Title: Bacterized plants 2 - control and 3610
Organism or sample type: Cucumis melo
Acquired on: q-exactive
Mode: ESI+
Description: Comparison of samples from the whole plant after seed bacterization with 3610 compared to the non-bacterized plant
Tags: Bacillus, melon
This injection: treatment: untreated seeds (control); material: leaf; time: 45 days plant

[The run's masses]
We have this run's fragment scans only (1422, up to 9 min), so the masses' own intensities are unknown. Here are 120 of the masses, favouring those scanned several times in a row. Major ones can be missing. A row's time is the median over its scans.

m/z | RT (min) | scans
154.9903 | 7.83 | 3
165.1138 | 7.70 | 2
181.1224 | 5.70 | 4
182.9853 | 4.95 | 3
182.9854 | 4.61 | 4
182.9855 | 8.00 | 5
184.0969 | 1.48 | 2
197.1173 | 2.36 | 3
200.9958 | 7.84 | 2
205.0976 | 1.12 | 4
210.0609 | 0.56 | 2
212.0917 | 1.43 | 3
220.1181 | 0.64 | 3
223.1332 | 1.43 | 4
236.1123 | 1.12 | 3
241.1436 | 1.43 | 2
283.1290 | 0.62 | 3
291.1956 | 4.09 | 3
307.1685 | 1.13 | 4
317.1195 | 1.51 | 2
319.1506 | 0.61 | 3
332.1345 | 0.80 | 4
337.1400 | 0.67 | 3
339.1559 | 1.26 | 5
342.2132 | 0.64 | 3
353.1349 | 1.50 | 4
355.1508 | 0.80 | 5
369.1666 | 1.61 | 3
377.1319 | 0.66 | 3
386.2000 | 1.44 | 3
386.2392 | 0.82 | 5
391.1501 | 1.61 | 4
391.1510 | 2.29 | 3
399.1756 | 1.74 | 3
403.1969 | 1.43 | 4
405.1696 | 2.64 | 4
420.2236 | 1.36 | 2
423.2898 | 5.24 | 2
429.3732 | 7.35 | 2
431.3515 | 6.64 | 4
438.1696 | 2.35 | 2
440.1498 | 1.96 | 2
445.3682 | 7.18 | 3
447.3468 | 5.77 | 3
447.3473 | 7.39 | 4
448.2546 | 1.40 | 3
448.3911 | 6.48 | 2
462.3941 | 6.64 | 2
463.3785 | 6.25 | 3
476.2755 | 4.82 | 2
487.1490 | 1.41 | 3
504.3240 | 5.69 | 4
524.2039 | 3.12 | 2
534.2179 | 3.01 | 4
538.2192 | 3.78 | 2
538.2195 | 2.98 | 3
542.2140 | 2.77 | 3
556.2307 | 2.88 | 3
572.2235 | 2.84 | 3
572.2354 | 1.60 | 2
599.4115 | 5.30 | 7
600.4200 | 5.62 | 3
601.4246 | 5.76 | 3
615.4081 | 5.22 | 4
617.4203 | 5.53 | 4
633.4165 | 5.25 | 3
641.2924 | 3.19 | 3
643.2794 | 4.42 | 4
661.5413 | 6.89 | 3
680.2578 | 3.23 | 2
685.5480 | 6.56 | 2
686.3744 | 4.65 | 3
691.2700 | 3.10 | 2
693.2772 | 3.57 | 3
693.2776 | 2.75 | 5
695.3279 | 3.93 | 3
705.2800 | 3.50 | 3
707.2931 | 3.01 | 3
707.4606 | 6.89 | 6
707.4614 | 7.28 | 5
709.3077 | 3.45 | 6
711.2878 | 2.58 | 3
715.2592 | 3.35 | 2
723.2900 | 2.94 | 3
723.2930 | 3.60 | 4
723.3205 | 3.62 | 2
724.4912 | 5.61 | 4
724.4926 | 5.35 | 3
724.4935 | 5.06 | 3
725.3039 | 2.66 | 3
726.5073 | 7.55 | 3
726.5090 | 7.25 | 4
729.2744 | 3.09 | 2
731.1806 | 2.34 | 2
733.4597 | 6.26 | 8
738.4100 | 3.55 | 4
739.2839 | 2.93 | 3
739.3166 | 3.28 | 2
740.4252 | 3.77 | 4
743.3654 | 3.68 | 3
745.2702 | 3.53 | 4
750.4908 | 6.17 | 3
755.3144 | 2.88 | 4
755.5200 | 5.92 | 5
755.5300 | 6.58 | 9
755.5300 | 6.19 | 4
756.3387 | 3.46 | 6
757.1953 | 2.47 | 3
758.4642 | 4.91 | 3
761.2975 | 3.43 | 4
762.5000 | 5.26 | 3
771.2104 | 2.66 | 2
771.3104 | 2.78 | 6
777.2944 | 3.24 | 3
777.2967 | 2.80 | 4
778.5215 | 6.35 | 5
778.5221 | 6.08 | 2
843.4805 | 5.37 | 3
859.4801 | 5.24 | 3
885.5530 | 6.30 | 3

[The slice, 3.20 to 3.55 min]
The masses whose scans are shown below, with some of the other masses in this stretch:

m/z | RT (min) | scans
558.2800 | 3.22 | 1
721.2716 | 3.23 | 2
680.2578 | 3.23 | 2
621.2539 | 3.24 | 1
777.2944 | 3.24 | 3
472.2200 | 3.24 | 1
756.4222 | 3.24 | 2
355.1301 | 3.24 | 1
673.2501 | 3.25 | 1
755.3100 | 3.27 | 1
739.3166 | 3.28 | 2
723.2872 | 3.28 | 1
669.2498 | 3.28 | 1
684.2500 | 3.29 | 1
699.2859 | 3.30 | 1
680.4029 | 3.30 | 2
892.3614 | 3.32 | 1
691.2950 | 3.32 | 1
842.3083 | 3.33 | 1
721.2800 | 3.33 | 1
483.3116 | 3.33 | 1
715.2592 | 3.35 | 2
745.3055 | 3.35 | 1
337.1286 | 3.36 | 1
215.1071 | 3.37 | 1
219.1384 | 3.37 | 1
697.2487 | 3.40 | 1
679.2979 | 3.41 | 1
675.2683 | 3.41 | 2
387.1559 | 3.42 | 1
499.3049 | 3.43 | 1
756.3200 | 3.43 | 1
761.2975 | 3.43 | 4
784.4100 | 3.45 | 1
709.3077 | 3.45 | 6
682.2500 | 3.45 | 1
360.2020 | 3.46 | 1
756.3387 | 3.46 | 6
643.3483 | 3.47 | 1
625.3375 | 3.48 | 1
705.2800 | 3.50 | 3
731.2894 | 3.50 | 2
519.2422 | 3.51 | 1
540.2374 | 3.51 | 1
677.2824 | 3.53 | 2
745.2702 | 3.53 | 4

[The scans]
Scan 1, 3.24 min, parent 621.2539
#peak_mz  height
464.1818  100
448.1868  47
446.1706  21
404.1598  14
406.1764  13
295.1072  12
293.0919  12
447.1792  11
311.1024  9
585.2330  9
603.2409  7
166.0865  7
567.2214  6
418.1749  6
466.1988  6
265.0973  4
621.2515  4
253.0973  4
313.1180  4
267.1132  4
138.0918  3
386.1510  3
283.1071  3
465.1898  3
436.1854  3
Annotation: No formula scored well. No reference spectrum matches.

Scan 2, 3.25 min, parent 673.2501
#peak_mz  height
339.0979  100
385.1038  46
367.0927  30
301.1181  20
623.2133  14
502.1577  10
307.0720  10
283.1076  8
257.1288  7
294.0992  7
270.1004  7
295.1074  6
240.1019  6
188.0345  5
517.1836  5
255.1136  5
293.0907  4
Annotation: Ion C35H37N4O10+, likely [M+H]+ of C35H36N4O10; structure open. Class: Tetrapyrroles and derivatives.

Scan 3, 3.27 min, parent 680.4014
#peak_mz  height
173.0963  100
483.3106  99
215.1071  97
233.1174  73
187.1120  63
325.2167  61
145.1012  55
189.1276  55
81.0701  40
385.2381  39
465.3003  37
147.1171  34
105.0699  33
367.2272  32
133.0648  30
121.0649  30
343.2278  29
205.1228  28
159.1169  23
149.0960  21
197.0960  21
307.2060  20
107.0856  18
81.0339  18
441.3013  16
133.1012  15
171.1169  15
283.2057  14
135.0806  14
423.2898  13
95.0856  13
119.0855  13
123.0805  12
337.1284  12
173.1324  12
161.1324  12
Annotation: Ion C36H58NO11+, likely [M+NH4]+ of C36H54O11; structure open. Class: Steroids and steroid derivatives.

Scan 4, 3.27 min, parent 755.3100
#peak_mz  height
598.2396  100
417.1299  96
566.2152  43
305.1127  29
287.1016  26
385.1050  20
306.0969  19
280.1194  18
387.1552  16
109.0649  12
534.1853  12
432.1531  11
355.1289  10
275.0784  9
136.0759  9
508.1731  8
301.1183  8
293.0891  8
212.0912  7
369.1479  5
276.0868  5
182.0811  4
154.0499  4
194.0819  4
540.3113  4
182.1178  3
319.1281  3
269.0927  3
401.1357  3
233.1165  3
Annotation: Low-mass fragments fit 136.0759 C8H10NO+, 109.0649 C7H9O+. No formula scored well. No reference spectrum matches.

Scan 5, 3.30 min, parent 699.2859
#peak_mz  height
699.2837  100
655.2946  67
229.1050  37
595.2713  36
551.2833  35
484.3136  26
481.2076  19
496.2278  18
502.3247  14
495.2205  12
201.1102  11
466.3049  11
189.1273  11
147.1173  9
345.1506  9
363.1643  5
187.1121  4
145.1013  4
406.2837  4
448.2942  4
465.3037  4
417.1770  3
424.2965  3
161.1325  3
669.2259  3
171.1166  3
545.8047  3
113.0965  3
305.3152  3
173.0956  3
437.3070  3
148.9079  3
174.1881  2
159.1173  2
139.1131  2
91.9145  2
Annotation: Mass differences fit CO2 to 655.2946. Low-mass fragments fit 147.1173 C11H15+, 145.1013 C11H13+. No formula scored well. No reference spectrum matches.

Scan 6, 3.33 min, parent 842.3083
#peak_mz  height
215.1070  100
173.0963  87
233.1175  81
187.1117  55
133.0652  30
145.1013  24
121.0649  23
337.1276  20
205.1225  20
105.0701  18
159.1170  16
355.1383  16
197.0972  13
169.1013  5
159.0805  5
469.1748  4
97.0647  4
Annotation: Fragment formulas: 215.1070 C14H15O2+, 173.0963 C12H13O+. Ion formula probably C38H52NO20+.

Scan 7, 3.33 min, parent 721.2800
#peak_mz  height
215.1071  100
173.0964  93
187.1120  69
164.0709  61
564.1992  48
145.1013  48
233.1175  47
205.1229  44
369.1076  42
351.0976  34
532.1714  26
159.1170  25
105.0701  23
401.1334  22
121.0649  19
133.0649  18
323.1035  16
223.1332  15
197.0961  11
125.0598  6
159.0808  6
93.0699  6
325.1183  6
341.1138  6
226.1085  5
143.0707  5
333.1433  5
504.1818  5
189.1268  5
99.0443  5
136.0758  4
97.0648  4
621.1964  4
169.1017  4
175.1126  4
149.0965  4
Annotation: Low-mass fragments fit 159.1170 C12H15+, 145.1013 C11H13+, 125.0598 C7H9O2+, 121.0649 C8H9O+, 105.0701 C8H9+. No formula scored well. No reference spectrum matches.

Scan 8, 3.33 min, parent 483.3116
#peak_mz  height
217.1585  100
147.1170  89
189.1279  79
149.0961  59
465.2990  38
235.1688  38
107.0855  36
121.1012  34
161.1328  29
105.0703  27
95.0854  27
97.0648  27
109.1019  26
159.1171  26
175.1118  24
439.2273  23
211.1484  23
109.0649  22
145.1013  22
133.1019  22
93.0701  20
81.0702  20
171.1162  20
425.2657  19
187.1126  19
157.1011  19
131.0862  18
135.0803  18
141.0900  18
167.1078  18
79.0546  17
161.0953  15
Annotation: Ion formula probably C30H43O5+. May be an in-source fragment.

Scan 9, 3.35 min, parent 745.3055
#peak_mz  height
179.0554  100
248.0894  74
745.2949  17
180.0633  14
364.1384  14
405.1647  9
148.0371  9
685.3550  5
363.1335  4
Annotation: Ranked ion formulas (unconfirmed): C33H49N2O17+ 0.11. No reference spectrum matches.

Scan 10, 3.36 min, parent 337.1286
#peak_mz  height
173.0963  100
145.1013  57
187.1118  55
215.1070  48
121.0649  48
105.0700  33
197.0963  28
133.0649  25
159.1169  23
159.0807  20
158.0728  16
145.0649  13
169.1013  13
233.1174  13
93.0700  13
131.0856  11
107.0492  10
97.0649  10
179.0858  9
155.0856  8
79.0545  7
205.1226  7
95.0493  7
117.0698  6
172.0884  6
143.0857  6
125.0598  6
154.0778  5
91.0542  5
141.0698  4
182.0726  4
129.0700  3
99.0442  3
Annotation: Assigned product ions: 173.0963 C12H13O+, 145.1013 C11H13+. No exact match. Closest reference: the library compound, C=C(C)C(=O)OC1CC(C)(O)C(=O)CC(O)C(C)=CC2OC(=O)C(=C)C21 ([M+H]+ 365.1595), shifted by -28.0313 (-C2H4). Formula C17H20O7, [M+H]+. The scaffold is a hypothesis.

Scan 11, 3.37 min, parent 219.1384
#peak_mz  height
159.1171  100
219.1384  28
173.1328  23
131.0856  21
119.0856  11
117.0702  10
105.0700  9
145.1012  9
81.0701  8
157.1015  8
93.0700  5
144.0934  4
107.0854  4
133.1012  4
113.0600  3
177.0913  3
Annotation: Fragments: 173.1328 C13H17+, 159.1171 C12H15+, 131.0856 C10H11+. Ion formula C14H19O2+; adduct and structure open.

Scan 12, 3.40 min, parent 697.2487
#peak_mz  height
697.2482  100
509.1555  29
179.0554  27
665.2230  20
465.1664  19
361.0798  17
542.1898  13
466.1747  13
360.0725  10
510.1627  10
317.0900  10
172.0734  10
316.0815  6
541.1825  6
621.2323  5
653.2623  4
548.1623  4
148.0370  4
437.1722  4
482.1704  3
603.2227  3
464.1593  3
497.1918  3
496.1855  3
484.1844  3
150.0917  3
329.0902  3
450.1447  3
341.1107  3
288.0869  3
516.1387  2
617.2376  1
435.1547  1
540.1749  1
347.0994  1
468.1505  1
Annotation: Ion C35H38N4NaO10+, likely [M+Na]+ of C35H38N4O10; structure open.

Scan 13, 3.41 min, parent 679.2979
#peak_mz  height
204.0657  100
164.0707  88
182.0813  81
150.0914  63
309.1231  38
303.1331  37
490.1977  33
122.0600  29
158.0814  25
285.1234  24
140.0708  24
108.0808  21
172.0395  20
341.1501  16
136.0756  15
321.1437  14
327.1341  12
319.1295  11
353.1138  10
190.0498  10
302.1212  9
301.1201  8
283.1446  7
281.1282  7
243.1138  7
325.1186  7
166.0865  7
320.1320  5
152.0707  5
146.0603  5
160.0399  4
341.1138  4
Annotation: Ion C35H43N4O10+, likely [M+H]+ of C35H42N4O10; structure open. Class: Tetrapyrroles and derivatives.

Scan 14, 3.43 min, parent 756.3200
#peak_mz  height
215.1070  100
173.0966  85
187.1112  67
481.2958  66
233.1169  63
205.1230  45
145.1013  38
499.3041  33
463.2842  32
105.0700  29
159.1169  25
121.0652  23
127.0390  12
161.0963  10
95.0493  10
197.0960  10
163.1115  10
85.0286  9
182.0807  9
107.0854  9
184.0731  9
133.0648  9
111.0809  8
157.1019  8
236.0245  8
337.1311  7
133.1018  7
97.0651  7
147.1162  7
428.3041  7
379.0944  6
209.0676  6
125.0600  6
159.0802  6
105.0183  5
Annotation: Low-mass fragments fit 159.1169 C12H15+, 145.1013 C11H13+, 127.0390 C6H7O3+, 121.0652 C8H9O+, 105.0700 C8H9+. Ranked ion formulas (unconfirmed): C46H46NO9+ 0.08. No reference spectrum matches.

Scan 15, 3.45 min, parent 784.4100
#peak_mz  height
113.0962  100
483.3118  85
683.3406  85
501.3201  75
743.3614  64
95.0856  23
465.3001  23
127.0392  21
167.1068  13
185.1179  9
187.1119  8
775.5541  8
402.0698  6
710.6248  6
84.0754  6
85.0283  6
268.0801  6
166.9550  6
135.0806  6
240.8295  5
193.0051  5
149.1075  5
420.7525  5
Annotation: Fragments: 483.3118 C30H43O5+, 113.0962 C7H13O+. Ion C39H62NO15+, likely [M+NH4]+ of C39H58O15; structure open.

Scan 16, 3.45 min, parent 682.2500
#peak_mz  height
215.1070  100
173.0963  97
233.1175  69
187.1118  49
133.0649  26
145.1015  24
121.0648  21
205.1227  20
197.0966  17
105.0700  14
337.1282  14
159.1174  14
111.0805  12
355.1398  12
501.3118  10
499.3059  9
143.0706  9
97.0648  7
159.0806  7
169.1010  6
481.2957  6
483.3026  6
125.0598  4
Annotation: Low-mass fragments fit 159.1174 C12H15+, 145.1015 C11H13+, 121.0648 C8H9O+, 111.0805 C7H11O+, 105.0700 C8H9+. Ranked ion formulas (unconfirmed): C35H40NO13+ 0.49. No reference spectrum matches.

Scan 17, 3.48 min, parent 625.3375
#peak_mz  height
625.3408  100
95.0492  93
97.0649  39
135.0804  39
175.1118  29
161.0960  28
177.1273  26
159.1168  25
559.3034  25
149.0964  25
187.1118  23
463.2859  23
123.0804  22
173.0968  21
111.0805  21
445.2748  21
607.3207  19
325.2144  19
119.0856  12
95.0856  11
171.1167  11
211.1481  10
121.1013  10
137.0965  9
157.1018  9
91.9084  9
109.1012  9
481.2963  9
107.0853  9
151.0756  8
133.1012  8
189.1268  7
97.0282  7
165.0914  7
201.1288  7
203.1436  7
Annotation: Ion formula C36H49O9+; adduct and structure open.

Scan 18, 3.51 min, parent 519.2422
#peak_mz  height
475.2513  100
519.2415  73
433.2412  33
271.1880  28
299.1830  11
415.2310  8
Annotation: Ion C22H40NaO12+, likely [M+Na]+ of C22H40O12; structure open.

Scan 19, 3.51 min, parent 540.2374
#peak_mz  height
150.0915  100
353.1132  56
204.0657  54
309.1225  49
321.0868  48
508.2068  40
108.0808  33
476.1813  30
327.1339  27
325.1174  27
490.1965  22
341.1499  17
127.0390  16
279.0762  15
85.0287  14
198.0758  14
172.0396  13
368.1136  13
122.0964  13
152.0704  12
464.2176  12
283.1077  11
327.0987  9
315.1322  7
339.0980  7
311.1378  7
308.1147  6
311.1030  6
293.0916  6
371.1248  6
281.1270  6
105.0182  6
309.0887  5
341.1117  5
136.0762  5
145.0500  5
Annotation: Low-mass fragments fit 150.0915 C9H12NO+, 127.0390 C6H7O3+, 122.0964 C8H12N+, 108.0808 C7H10N+, 85.0287 C4H5O2+. No formula scored well. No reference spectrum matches.

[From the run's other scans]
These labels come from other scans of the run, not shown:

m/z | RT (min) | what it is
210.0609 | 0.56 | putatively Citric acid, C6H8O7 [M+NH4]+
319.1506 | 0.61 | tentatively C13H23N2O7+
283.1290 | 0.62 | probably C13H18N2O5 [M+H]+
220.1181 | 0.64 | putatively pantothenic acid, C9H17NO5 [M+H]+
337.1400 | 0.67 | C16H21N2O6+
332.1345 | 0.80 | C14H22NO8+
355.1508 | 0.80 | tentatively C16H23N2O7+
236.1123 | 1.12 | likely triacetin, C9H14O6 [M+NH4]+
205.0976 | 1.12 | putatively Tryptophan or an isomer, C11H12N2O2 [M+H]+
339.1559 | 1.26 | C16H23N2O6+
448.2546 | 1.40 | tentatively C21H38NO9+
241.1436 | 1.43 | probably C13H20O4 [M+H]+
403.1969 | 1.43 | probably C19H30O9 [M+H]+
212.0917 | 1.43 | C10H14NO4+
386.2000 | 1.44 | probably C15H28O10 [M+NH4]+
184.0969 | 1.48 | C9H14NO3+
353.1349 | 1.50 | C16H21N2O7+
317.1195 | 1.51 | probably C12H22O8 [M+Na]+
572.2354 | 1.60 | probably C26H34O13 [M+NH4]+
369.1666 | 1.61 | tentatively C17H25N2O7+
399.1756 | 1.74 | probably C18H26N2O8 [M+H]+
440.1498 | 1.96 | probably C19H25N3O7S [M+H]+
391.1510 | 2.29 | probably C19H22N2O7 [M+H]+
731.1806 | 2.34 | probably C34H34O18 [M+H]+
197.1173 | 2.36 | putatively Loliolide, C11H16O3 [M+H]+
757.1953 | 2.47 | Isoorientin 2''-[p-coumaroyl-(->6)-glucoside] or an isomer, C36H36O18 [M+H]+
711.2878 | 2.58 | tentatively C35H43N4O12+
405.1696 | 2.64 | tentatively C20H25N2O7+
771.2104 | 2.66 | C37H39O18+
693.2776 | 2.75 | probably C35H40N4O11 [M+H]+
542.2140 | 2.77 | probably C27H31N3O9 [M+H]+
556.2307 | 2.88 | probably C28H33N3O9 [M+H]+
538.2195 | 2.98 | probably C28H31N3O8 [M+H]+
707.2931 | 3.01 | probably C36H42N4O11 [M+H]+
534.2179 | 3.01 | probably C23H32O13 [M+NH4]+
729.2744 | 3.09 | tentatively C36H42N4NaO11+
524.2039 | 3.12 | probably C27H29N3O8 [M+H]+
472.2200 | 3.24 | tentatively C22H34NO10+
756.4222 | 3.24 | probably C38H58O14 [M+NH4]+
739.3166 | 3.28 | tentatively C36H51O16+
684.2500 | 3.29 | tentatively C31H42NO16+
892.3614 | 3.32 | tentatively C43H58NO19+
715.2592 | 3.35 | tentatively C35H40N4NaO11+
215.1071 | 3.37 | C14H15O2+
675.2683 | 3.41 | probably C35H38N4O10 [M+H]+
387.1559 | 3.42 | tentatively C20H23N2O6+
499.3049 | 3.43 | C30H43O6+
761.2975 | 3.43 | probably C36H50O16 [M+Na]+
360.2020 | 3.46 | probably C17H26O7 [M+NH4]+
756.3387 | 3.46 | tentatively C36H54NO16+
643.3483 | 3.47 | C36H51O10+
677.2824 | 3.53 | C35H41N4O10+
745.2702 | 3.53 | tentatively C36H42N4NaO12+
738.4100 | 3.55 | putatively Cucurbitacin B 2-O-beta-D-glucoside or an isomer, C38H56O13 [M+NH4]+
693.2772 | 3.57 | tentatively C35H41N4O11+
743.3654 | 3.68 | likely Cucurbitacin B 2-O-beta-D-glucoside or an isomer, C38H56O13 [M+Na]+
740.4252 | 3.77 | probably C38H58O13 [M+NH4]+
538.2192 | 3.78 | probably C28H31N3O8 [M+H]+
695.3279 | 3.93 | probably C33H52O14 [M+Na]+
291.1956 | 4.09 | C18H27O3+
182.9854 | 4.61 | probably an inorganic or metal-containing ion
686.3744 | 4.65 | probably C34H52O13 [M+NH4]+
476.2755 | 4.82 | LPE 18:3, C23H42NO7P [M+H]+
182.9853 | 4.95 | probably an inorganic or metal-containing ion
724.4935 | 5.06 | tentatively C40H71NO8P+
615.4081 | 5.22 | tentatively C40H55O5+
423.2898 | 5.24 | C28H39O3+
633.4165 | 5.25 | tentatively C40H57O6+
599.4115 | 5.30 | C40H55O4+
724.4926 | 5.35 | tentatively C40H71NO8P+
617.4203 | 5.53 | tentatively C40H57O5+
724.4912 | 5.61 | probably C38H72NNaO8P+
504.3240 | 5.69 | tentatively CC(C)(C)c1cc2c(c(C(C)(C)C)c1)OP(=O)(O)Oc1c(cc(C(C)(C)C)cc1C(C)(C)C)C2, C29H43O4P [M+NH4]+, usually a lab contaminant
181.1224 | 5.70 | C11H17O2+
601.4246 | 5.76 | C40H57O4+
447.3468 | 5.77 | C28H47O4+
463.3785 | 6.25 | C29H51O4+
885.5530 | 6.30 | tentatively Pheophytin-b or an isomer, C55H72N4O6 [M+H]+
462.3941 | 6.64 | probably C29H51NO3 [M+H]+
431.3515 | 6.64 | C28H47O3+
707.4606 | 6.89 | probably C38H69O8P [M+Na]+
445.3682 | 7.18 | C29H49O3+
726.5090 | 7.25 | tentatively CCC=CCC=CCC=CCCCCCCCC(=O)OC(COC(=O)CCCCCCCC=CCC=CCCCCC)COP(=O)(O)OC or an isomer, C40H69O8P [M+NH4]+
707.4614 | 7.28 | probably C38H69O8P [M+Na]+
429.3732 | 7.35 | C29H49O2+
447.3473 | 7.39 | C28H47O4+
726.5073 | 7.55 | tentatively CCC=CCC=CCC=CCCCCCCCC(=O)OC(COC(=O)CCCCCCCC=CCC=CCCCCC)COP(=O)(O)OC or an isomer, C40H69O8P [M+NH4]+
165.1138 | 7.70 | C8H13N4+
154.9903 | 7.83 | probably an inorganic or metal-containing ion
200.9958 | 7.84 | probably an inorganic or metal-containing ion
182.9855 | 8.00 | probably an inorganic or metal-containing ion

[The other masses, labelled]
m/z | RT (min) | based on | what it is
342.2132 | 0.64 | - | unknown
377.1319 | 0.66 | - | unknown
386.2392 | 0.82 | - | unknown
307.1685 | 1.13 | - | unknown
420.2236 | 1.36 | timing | probably [M+NH4]+ of the molecule that gives 403.1969 (C19H30O9)
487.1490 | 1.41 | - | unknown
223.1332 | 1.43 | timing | probably [M+H-H2O]+ of the molecule that gives 241.1436 (C13H20O4)
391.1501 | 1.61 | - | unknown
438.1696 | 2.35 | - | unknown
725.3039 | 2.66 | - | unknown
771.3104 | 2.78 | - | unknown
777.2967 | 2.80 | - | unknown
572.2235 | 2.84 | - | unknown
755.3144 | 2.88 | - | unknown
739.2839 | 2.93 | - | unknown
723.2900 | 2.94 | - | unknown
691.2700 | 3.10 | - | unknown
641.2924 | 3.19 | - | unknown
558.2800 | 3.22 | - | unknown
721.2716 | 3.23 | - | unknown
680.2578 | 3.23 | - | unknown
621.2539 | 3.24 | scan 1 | unknown
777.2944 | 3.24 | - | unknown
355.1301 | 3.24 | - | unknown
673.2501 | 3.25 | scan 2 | probably C35H36N4O10 [M+H]+
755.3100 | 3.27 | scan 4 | unknown
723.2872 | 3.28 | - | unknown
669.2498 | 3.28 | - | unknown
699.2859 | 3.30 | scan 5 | unknown
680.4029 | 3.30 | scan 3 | probably C36H54O11 [M+NH4]+
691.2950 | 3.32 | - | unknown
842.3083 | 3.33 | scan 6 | tentatively C38H52NO20+
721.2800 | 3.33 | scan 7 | unknown
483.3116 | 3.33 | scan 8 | tentatively C30H43O5+
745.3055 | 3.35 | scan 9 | unknown
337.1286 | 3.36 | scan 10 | probably C17H20O7 [M+H]+
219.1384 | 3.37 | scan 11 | C14H19O2+
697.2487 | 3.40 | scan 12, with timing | probably [M+Na]+ of the molecule that gives 675.2683 (C35H38N4O10)
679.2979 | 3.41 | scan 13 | probably C35H42N4O10 [M+H]+
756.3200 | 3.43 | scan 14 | unknown
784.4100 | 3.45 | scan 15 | probably C39H58O15 [M+NH4]+
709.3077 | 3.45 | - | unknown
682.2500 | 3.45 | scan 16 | unknown
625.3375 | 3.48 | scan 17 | C36H49O9+
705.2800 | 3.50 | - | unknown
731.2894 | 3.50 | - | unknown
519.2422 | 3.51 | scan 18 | probably C22H40O12 [M+Na]+
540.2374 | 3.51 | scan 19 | unknown
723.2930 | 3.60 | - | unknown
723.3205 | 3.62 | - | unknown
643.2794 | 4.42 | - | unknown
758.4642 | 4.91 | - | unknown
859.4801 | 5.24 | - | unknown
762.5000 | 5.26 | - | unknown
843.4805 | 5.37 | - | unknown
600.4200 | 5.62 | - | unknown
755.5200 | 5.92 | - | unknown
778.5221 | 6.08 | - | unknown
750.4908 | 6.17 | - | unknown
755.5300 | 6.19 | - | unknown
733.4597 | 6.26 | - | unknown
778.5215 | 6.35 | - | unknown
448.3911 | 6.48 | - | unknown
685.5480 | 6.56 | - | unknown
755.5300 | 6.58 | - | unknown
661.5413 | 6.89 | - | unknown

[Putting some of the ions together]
- At 1.43 min, 2 masses probably come from one molecule, C13H20O4: 241.1436 [M+H]+ and 223.1332 [M+H-H2O]+.
- At 1.43 min, 2 masses probably come from one molecule, C19H30O9: 403.1969 [M+H]+ and 420.2236 [M+NH4]+.
- At 3.41 min, 2 masses probably come from one molecule, C35H38N4O10: 675.2683 [M+H]+ and 697.2487 [M+Na]+.